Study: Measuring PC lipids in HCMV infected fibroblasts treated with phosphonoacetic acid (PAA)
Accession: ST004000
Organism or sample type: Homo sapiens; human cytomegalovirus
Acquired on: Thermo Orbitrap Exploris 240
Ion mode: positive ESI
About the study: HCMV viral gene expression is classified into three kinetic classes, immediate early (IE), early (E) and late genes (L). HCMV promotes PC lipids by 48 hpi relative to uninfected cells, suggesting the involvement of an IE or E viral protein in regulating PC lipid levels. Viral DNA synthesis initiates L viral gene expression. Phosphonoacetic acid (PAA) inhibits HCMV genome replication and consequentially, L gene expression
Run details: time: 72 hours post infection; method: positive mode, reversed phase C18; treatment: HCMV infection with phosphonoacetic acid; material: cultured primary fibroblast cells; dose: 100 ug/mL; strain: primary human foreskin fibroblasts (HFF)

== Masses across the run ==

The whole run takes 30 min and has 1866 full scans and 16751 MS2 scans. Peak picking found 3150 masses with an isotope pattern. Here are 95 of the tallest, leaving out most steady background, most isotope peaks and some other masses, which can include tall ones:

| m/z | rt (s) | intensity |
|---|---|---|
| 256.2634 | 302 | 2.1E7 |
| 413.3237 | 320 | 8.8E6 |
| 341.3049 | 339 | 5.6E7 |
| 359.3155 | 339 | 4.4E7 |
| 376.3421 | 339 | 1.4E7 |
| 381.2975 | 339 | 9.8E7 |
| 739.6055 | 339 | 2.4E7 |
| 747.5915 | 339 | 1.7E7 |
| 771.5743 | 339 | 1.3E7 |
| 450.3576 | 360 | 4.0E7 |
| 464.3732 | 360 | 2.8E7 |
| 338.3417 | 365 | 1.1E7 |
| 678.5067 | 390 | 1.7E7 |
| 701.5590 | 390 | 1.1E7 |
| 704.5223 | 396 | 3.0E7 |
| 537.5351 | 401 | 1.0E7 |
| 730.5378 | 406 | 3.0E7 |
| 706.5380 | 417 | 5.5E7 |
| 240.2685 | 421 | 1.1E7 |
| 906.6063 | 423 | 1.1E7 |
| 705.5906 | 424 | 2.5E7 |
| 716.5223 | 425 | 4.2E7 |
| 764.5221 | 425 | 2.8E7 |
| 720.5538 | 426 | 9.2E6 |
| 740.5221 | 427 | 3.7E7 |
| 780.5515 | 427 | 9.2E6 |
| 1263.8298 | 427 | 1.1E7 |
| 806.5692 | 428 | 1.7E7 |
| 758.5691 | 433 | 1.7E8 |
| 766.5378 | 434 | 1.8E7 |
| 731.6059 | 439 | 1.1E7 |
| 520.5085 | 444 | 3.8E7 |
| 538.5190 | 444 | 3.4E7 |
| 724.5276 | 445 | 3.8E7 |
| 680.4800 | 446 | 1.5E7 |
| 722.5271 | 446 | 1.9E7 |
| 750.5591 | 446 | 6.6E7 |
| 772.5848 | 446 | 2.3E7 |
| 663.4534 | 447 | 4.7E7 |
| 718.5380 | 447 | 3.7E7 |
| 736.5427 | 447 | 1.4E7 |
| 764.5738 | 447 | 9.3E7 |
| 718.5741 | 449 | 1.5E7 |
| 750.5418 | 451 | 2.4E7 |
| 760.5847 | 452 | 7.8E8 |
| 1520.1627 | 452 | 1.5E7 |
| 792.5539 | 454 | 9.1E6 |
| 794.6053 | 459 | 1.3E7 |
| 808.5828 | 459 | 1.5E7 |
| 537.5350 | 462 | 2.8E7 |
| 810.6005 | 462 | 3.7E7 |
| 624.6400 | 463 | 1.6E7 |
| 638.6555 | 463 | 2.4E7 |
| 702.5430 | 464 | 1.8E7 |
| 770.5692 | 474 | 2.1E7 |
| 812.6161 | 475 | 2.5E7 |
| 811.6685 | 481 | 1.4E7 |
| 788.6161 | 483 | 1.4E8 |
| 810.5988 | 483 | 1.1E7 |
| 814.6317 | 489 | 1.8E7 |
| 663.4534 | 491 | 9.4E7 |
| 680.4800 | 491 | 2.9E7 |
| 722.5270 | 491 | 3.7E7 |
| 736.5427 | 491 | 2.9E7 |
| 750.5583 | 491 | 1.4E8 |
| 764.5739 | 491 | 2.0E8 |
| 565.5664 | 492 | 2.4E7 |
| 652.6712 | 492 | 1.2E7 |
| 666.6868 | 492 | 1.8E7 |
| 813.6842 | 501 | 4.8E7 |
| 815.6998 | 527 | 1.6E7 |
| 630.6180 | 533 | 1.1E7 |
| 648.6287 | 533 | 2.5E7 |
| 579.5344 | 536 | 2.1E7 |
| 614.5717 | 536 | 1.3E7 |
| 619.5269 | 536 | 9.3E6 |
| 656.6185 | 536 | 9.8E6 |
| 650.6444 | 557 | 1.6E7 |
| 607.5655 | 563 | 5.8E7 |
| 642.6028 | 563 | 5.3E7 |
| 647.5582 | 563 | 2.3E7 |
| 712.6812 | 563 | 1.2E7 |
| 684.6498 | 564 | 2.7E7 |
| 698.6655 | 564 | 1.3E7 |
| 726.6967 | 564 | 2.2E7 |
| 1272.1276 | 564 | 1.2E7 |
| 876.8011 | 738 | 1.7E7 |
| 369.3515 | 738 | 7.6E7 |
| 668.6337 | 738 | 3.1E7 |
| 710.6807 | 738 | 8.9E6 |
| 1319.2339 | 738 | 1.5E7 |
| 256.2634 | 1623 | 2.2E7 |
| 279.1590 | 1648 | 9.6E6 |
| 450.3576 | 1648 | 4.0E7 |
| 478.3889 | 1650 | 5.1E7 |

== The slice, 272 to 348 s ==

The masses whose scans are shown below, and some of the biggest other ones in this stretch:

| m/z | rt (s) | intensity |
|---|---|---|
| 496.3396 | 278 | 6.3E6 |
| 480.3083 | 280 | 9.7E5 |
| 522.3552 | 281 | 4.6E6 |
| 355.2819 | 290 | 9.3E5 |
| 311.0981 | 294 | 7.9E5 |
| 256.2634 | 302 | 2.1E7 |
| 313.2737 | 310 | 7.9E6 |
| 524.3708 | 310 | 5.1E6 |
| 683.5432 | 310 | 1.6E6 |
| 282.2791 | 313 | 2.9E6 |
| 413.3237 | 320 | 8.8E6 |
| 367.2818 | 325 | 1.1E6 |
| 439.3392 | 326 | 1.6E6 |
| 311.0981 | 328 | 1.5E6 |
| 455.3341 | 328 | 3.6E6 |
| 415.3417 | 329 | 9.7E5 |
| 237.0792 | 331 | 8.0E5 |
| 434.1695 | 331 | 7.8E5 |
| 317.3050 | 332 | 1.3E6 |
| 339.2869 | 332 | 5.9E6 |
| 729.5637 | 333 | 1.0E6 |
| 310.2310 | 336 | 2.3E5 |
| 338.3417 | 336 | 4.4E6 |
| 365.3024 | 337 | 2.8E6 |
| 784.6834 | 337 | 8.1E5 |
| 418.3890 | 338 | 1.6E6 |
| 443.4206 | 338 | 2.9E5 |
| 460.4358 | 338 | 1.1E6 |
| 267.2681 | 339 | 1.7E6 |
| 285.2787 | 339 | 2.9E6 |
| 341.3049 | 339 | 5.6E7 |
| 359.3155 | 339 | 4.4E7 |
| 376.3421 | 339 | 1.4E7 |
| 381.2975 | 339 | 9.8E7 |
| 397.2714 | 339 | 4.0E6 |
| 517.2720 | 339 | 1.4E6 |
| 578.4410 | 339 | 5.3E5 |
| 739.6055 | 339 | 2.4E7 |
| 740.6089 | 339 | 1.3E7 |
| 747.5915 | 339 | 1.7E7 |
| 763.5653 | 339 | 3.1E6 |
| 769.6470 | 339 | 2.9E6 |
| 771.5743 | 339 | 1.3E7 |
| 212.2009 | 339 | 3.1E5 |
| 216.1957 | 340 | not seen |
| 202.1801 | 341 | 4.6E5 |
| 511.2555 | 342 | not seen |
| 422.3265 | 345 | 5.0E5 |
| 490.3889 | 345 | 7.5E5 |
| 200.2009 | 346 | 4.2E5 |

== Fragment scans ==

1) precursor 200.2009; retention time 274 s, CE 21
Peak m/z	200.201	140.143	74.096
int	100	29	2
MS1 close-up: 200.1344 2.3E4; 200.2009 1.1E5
Likely formula C12H25NO ([M+H]+, ion C12H26NO+). Estimated probability 0.81.
Fragment ions: 74.096 C4H12N+ loss of C8H14O | 140.143 C9H18N+ loss of C3H8O | 200.201 precursor

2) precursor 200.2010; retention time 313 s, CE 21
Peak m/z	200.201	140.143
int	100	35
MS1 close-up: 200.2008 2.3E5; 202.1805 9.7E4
Likely formula C12H25NO ([M+H]+, ion C12H26NO+). Estimated probability 0.88.
Fragment ions: 140.143 C9H18N+ loss of C3H8O | 200.201 precursor

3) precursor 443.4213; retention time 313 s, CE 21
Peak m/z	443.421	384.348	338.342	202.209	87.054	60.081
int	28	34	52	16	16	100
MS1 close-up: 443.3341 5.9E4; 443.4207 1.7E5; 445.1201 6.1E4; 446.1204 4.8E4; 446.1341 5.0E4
Ion formula C26H55N2O3+; adduct and structure open. Estimated probability 0.96.
Fragment ions: 60.081 C3H10N+ | 338.342 C22H44NO+ loss of C4H11NO2 | 384.348 C23H46NO3+ loss of C3H9N | 443.421 precursor

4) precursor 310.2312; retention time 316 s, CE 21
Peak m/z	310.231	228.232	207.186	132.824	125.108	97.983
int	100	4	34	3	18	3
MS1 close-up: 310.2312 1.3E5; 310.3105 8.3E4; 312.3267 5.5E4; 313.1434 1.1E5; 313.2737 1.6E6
Tentative composition C17H32N3S+. Estimated probability 0.66.
Fragment ions: 125.108 C7H13N2+ loss of C10H19NS | 207.186 C13H23N2+ loss of C4H9NS | 310.231 precursor

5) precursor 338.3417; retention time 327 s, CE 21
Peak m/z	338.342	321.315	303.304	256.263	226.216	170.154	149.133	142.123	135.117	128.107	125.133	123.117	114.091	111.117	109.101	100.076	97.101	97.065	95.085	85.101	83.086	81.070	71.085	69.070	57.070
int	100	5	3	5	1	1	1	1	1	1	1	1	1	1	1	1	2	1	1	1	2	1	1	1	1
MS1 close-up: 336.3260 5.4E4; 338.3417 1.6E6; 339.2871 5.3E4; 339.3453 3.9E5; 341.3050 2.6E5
Ion formula C22H44NO+; adduct and structure open. Estimated probability 1.00.
Fragment ions: 57.070 C4H9+ | 69.070 C5H9+ | 71.085 C5H11+ | 81.070 C6H9+ | 83.086 C6H11+ | 85.101 C6H13+ | 95.085 C7H11+ | 97.065 C6H9O+ | 97.101 C7H13+ | 100.076 C5H10NO+ | 109.101 C8H13+ | 111.117 C8H15+ | 114.091 C6H12NO+ | 123.117 C9H15+ | 125.133 C9H17+ | 128.107 C7H14NO+ | 135.117 C10H15+ | 142.123 C8H16NO+ loss of C14H28 | 149.133 C11H17+ | 170.154 C10H20NO+ loss of C12H24 | 226.216 C14H28NO+ loss of C8H16 | 256.263 C16H34NO+ loss of C6H10 | 303.304 C22H39+ loss of H2O + NH3 | 321.315 C22H41O+ loss of NH3 | 338.342 precursor

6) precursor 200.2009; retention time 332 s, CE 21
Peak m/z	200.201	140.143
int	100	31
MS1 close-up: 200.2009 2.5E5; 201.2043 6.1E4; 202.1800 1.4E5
Ion formula C12H26NO+; adduct and structure open. Estimated probability 0.98.
Fragment ions: 140.143 C9H18N+ loss of C3H8O | 200.201 precursor

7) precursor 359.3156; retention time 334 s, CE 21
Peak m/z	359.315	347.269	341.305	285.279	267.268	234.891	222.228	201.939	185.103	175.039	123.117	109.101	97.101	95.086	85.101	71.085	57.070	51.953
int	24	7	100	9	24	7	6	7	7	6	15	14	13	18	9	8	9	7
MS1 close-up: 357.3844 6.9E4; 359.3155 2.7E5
Ion formula C21H43O4+; adduct and structure open. Estimated probability 1.00. Class: Glycerolipids.
Fragment ions: 57.070 C4H9+ | 71.085 C5H11+ | 85.101 C6H13+ | 95.086 C7H11+ | 97.101 C7H13+ | 109.101 C8H13+ | 123.117 C9H15+ | 267.268 C18H35O+ loss of C3H8O3 | 285.279 C18H37O2+ loss of C3H6O2 | 341.305 C21H41O3+ loss of H2O | 359.315 precursor

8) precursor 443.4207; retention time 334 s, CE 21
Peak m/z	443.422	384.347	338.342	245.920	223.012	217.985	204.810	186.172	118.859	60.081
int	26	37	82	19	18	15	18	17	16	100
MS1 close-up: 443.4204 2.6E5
Ion formula C26H55N2O3+; adduct and structure open. Estimated probability 0.96.
Fragment ions: 60.081 C3H10N+ | 338.342 C22H44NO+ loss of C4H11NO2 | 384.347 C23H46NO3+ loss of C3H9N | 443.422 precursor

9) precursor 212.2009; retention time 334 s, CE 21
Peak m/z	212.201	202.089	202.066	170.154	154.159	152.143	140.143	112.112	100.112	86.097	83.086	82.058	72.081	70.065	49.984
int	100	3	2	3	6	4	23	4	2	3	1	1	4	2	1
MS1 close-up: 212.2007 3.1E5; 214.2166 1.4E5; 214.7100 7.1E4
Ion formula C13H26NO+; adduct and structure open. Estimated probability 0.99.
Fragment ions: 70.065 C4H8N+ loss of C9H18O | 72.081 C4H10N+ loss of C9H16O | 83.086 C6H11+ loss of C7H15NO | 86.097 C5H12N+ loss of C8H14O | 100.112 C6H14N+ loss of C7H12O | 112.112 C7H14N+ loss of C6H12O | 140.143 C9H18N+ loss of C4H8O | 152.143 C10H18N+ loss of C3H8O | 154.159 C10H20N+ loss of C3H6O | 170.154 C10H20NO+ loss of C3H6 | 212.201 precursor

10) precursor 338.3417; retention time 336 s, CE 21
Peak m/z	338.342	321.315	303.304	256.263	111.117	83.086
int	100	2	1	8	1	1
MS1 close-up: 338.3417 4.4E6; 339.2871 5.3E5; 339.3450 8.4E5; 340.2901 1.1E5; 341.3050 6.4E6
Ion formula C22H44NO+; adduct and structure open. Estimated probability 1.00.
Fragment ions: 83.086 C6H11+ | 111.117 C8H15+ | 256.263 C16H34NO+ loss of C6H10 | 303.304 C22H39+ loss of H2O + NH3 | 321.315 C22H41O+ loss of NH3 | 338.342 precursor

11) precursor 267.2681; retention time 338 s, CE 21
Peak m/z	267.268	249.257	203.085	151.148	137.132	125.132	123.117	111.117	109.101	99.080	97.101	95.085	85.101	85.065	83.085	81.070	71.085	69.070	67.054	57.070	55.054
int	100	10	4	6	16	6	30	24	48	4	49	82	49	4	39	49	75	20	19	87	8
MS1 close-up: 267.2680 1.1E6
Comes out with scan 7, which has this ion among its fragments, so it may be a piece formed before the scan. Going by this scan only: Ion formula C18H35O+; adduct and structure open. Estimated probability 1.00. Class: Fatty Acyls. May be an in-source fragment.
Fragment ions: 55.054 C4H7+ | 57.070 C4H9+ | 67.054 C5H7+ | 69.070 C5H9+ loss of C13H26O | 71.085 C5H11+ loss of C13H24O | 81.070 C6H9+ loss of C12H26O | 83.085 C6H11+ loss of C12H24O | 85.065 C5H9O+ loss of C13H26 | 85.101 C6H13+ loss of C12H22O | 95.085 C7H11+ loss of C11H24O | 97.101 C7H13+ loss of C11H22O | 99.080 C6H11O+ loss of C12H24 | 109.101 C8H13+ loss of C10H22O | 111.117 C8H15+ loss of C10H20O | 123.117 C9H15+ loss of C9H20O | 125.132 C9H17+ loss of C9H18O | 137.132 C10H17+ loss of C8H18O | 151.148 C11H19+ loss of C7H16O | 249.257 C18H33+ loss of H2O | 267.268 precursor

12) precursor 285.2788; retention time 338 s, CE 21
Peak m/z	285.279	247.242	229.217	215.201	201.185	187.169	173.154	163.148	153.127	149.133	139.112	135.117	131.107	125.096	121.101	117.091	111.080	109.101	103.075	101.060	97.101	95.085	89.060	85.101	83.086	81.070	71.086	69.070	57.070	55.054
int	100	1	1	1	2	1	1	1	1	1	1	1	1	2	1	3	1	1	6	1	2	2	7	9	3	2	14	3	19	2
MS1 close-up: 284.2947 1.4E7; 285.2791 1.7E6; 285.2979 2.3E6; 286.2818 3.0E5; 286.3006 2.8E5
Tentatively stearic acid, CCCCCCCCCCCCCCCCCC(=O)O or a related isomer (C18H36O2, [M+H]+). Estimated probability 0.51. The spectrum may be mixed.
Fragment ions: 55.054 C4H7+ | 57.070 C4H9+ | 69.070 C5H9+ | 71.086 C5H11+ | 81.070 C6H9+ | 83.086 C6H11+ | 85.101 C6H13+ | 95.085 C7H11+ | 97.101 C7H13+ loss of C11H24O2 | 101.060 C5H9O2+ loss of C13H28 | 103.075 C5H11O2+ loss of C13H26 | 109.101 C8H13+ | 111.080 C7H11O+ | 117.091 C6H13O2+ loss of C12H24 | 121.101 C9H13+ | 125.096 C8H13O+ | 131.107 C7H15O2+ loss of C11H22 | 135.117 C10H15+ | 139.112 C9H15O+ | 149.133 C11H17+ | 153.127 C10H17O+ | 173.154 C10H21O2+ loss of C8H16 | 187.169 C11H23O2+ loss of C7H14 | 201.185 C12H25O2+ loss of C6H12 | 215.201 C13H27O2+ loss of C5H10 | 229.217 C14H29O2+ loss of C4H8 | 285.279 precursor

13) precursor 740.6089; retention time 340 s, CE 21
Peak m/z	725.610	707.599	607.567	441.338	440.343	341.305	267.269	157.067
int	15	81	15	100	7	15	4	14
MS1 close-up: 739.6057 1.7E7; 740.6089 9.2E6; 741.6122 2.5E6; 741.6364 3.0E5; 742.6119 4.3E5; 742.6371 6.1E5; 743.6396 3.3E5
Ion formula C42H84NaO8+; adduct and structure open. What was isolated is the M+1 isotope of that ion.

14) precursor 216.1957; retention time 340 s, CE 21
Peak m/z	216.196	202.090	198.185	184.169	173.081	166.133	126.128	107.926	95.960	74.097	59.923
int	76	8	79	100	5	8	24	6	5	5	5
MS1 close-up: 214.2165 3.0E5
Likely formula C12H25NO2 ([M+H]+, ion C12H26NO2+). Estimated probability 0.90.
Fragment ions: 74.097 C4H12N+ loss of C8H14O2 | 126.128 C8H16N+ loss of C4H10O2 | 184.169 C11H22NO+ loss of CH4O | 198.185 C12H24NO+ loss of H2O | 216.196 precursor

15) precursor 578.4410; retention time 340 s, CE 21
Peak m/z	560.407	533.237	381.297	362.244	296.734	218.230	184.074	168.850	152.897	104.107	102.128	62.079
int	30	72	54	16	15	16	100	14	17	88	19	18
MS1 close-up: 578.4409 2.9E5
Formula: undetermined. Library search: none.

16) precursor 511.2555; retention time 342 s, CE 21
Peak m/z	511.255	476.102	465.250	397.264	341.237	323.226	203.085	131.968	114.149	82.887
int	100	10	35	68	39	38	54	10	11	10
Mass differences fit CH2O2 to 465.250. Formula candidates: C21H46NaO8P2+, score 0.26. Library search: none.

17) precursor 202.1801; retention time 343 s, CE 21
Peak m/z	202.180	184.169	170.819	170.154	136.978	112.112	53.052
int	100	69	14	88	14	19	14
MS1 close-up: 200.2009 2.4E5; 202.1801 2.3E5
Likely formula C11H23NO2 ([M+H]+, ion C11H24NO2+). Estimated probability 0.95.
Chance of each structure for C11H23NO2 [M+H]+: 11-aminoundecanoicacid, NCCCCCCCCCCC(=O)O (11%) | something else (89%)
Fragment ions: 112.112 C7H14N+ loss of C4H10O2 | 170.154 C10H20NO+ loss of CH4O | 184.169 C11H22NO+ loss of H2O | 202.180 precursor

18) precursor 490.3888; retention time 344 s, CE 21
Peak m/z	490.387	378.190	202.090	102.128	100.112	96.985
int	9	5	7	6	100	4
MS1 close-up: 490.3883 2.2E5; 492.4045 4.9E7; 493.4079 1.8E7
Tentative composition C30H52NO4+. A better scan would help confirm this. Estimated probability 0.82.
Fragment ions: 100.112 C6H14N+ | 102.128 C6H16N+ | 490.387 precursor

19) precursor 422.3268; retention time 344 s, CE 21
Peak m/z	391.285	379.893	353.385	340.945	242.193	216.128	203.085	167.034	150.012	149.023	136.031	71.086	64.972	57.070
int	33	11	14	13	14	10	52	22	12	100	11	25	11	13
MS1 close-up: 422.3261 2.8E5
Ion formula C25H44NO4+; adduct and structure open. Estimated probability 1.00. Class: Benzene and substituted derivatives.
Fragment ions: 57.070 C4H9+ | 71.086 C5H11+ | 149.023 C8H5O3+ | 167.034 C8H7O4+ | 391.285 C24H39O4+ loss of CH5N

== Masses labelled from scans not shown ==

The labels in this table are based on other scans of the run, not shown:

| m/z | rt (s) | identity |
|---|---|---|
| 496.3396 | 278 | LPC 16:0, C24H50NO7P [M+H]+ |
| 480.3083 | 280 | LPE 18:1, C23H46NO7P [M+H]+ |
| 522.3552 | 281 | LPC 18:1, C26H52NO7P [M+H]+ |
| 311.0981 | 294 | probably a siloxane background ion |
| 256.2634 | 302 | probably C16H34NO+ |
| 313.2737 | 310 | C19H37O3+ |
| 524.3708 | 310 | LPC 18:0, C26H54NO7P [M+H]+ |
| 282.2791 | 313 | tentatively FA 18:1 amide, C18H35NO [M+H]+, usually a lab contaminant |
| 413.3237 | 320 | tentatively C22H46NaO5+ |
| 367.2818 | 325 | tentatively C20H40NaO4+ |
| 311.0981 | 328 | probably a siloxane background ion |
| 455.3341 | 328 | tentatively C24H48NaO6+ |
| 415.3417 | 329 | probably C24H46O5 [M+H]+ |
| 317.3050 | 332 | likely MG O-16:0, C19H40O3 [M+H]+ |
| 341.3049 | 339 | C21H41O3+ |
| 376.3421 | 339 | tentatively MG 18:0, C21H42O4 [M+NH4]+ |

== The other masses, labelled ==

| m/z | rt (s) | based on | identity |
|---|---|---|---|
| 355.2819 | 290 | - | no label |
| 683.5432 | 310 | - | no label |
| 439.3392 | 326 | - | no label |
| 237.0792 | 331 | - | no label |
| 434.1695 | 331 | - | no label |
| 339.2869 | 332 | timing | probably [M+Na]+ of the molecule that gives 317.3050 (likely MG O-16:0) |
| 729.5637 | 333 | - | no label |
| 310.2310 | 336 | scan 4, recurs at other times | tentatively C17H32N3S+ (perhaps background, or a peak's tail) |
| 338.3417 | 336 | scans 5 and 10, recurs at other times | C22H44NO+ (perhaps background, or a peak's tail) |
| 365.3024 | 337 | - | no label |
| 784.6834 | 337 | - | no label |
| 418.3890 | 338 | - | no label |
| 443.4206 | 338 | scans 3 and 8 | C26H55N2O3+ |
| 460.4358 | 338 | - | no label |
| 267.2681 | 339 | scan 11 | C18H35O+ |
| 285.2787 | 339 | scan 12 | tentatively stearic acid or an isomer, C18H36O2 [M+H]+ (the spectrum may be mixed) |
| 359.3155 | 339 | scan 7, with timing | probably [M+H]+ of the molecule that gives 376.3421 (tentatively MG 18:0) |
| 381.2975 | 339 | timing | probably [M+Na]+ of the molecule that gives 376.3421 (tentatively MG 18:0) |
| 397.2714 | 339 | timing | probably [M+K]+ of the molecule that gives 376.3421 (tentatively MG 18:0) |
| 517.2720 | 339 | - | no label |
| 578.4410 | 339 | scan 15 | no label |
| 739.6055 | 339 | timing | probably [2M+Na]+ of the molecule that gives 376.3421 (tentatively MG 18:0) |
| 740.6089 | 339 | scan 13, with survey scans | probably an isotope peak of 739.6055 |
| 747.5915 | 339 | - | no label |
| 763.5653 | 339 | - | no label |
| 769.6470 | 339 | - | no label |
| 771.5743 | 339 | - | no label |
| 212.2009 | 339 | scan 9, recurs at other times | C13H26NO+ (perhaps background, or a peak's tail) |
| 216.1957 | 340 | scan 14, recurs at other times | probably C12H25NO2 [M+H]+ (not in the survey scan, so doubtful) (perhaps background, or a peak's tail) |
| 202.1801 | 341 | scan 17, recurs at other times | probably C11H23NO2 [M+H]+ (perhaps background, or a peak's tail) |
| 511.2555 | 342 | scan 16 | no label |
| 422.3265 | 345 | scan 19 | C25H44NO4+ |
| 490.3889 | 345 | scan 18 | tentatively C30H52NO4+ |
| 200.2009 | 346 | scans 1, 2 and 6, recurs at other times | probably C12H25NO [M+H]+ (perhaps background, or a peak's tail) |

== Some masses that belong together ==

- At 332 s, 2 masses probably come from one molecule, likely MG O-16:0 (C19H40O3): 317.3050 [M+H]+ and 339.2869 [M+Na]+.
- At 339 s, 5 masses probably come from one molecule, tentatively MG 18:0 (C21H42O4): 376.3421 [M+NH4]+, 359.3155 [M+H]+, 381.2975 [M+Na]+, 397.2714 [M+K]+ and 739.6055 [2M+Na]+.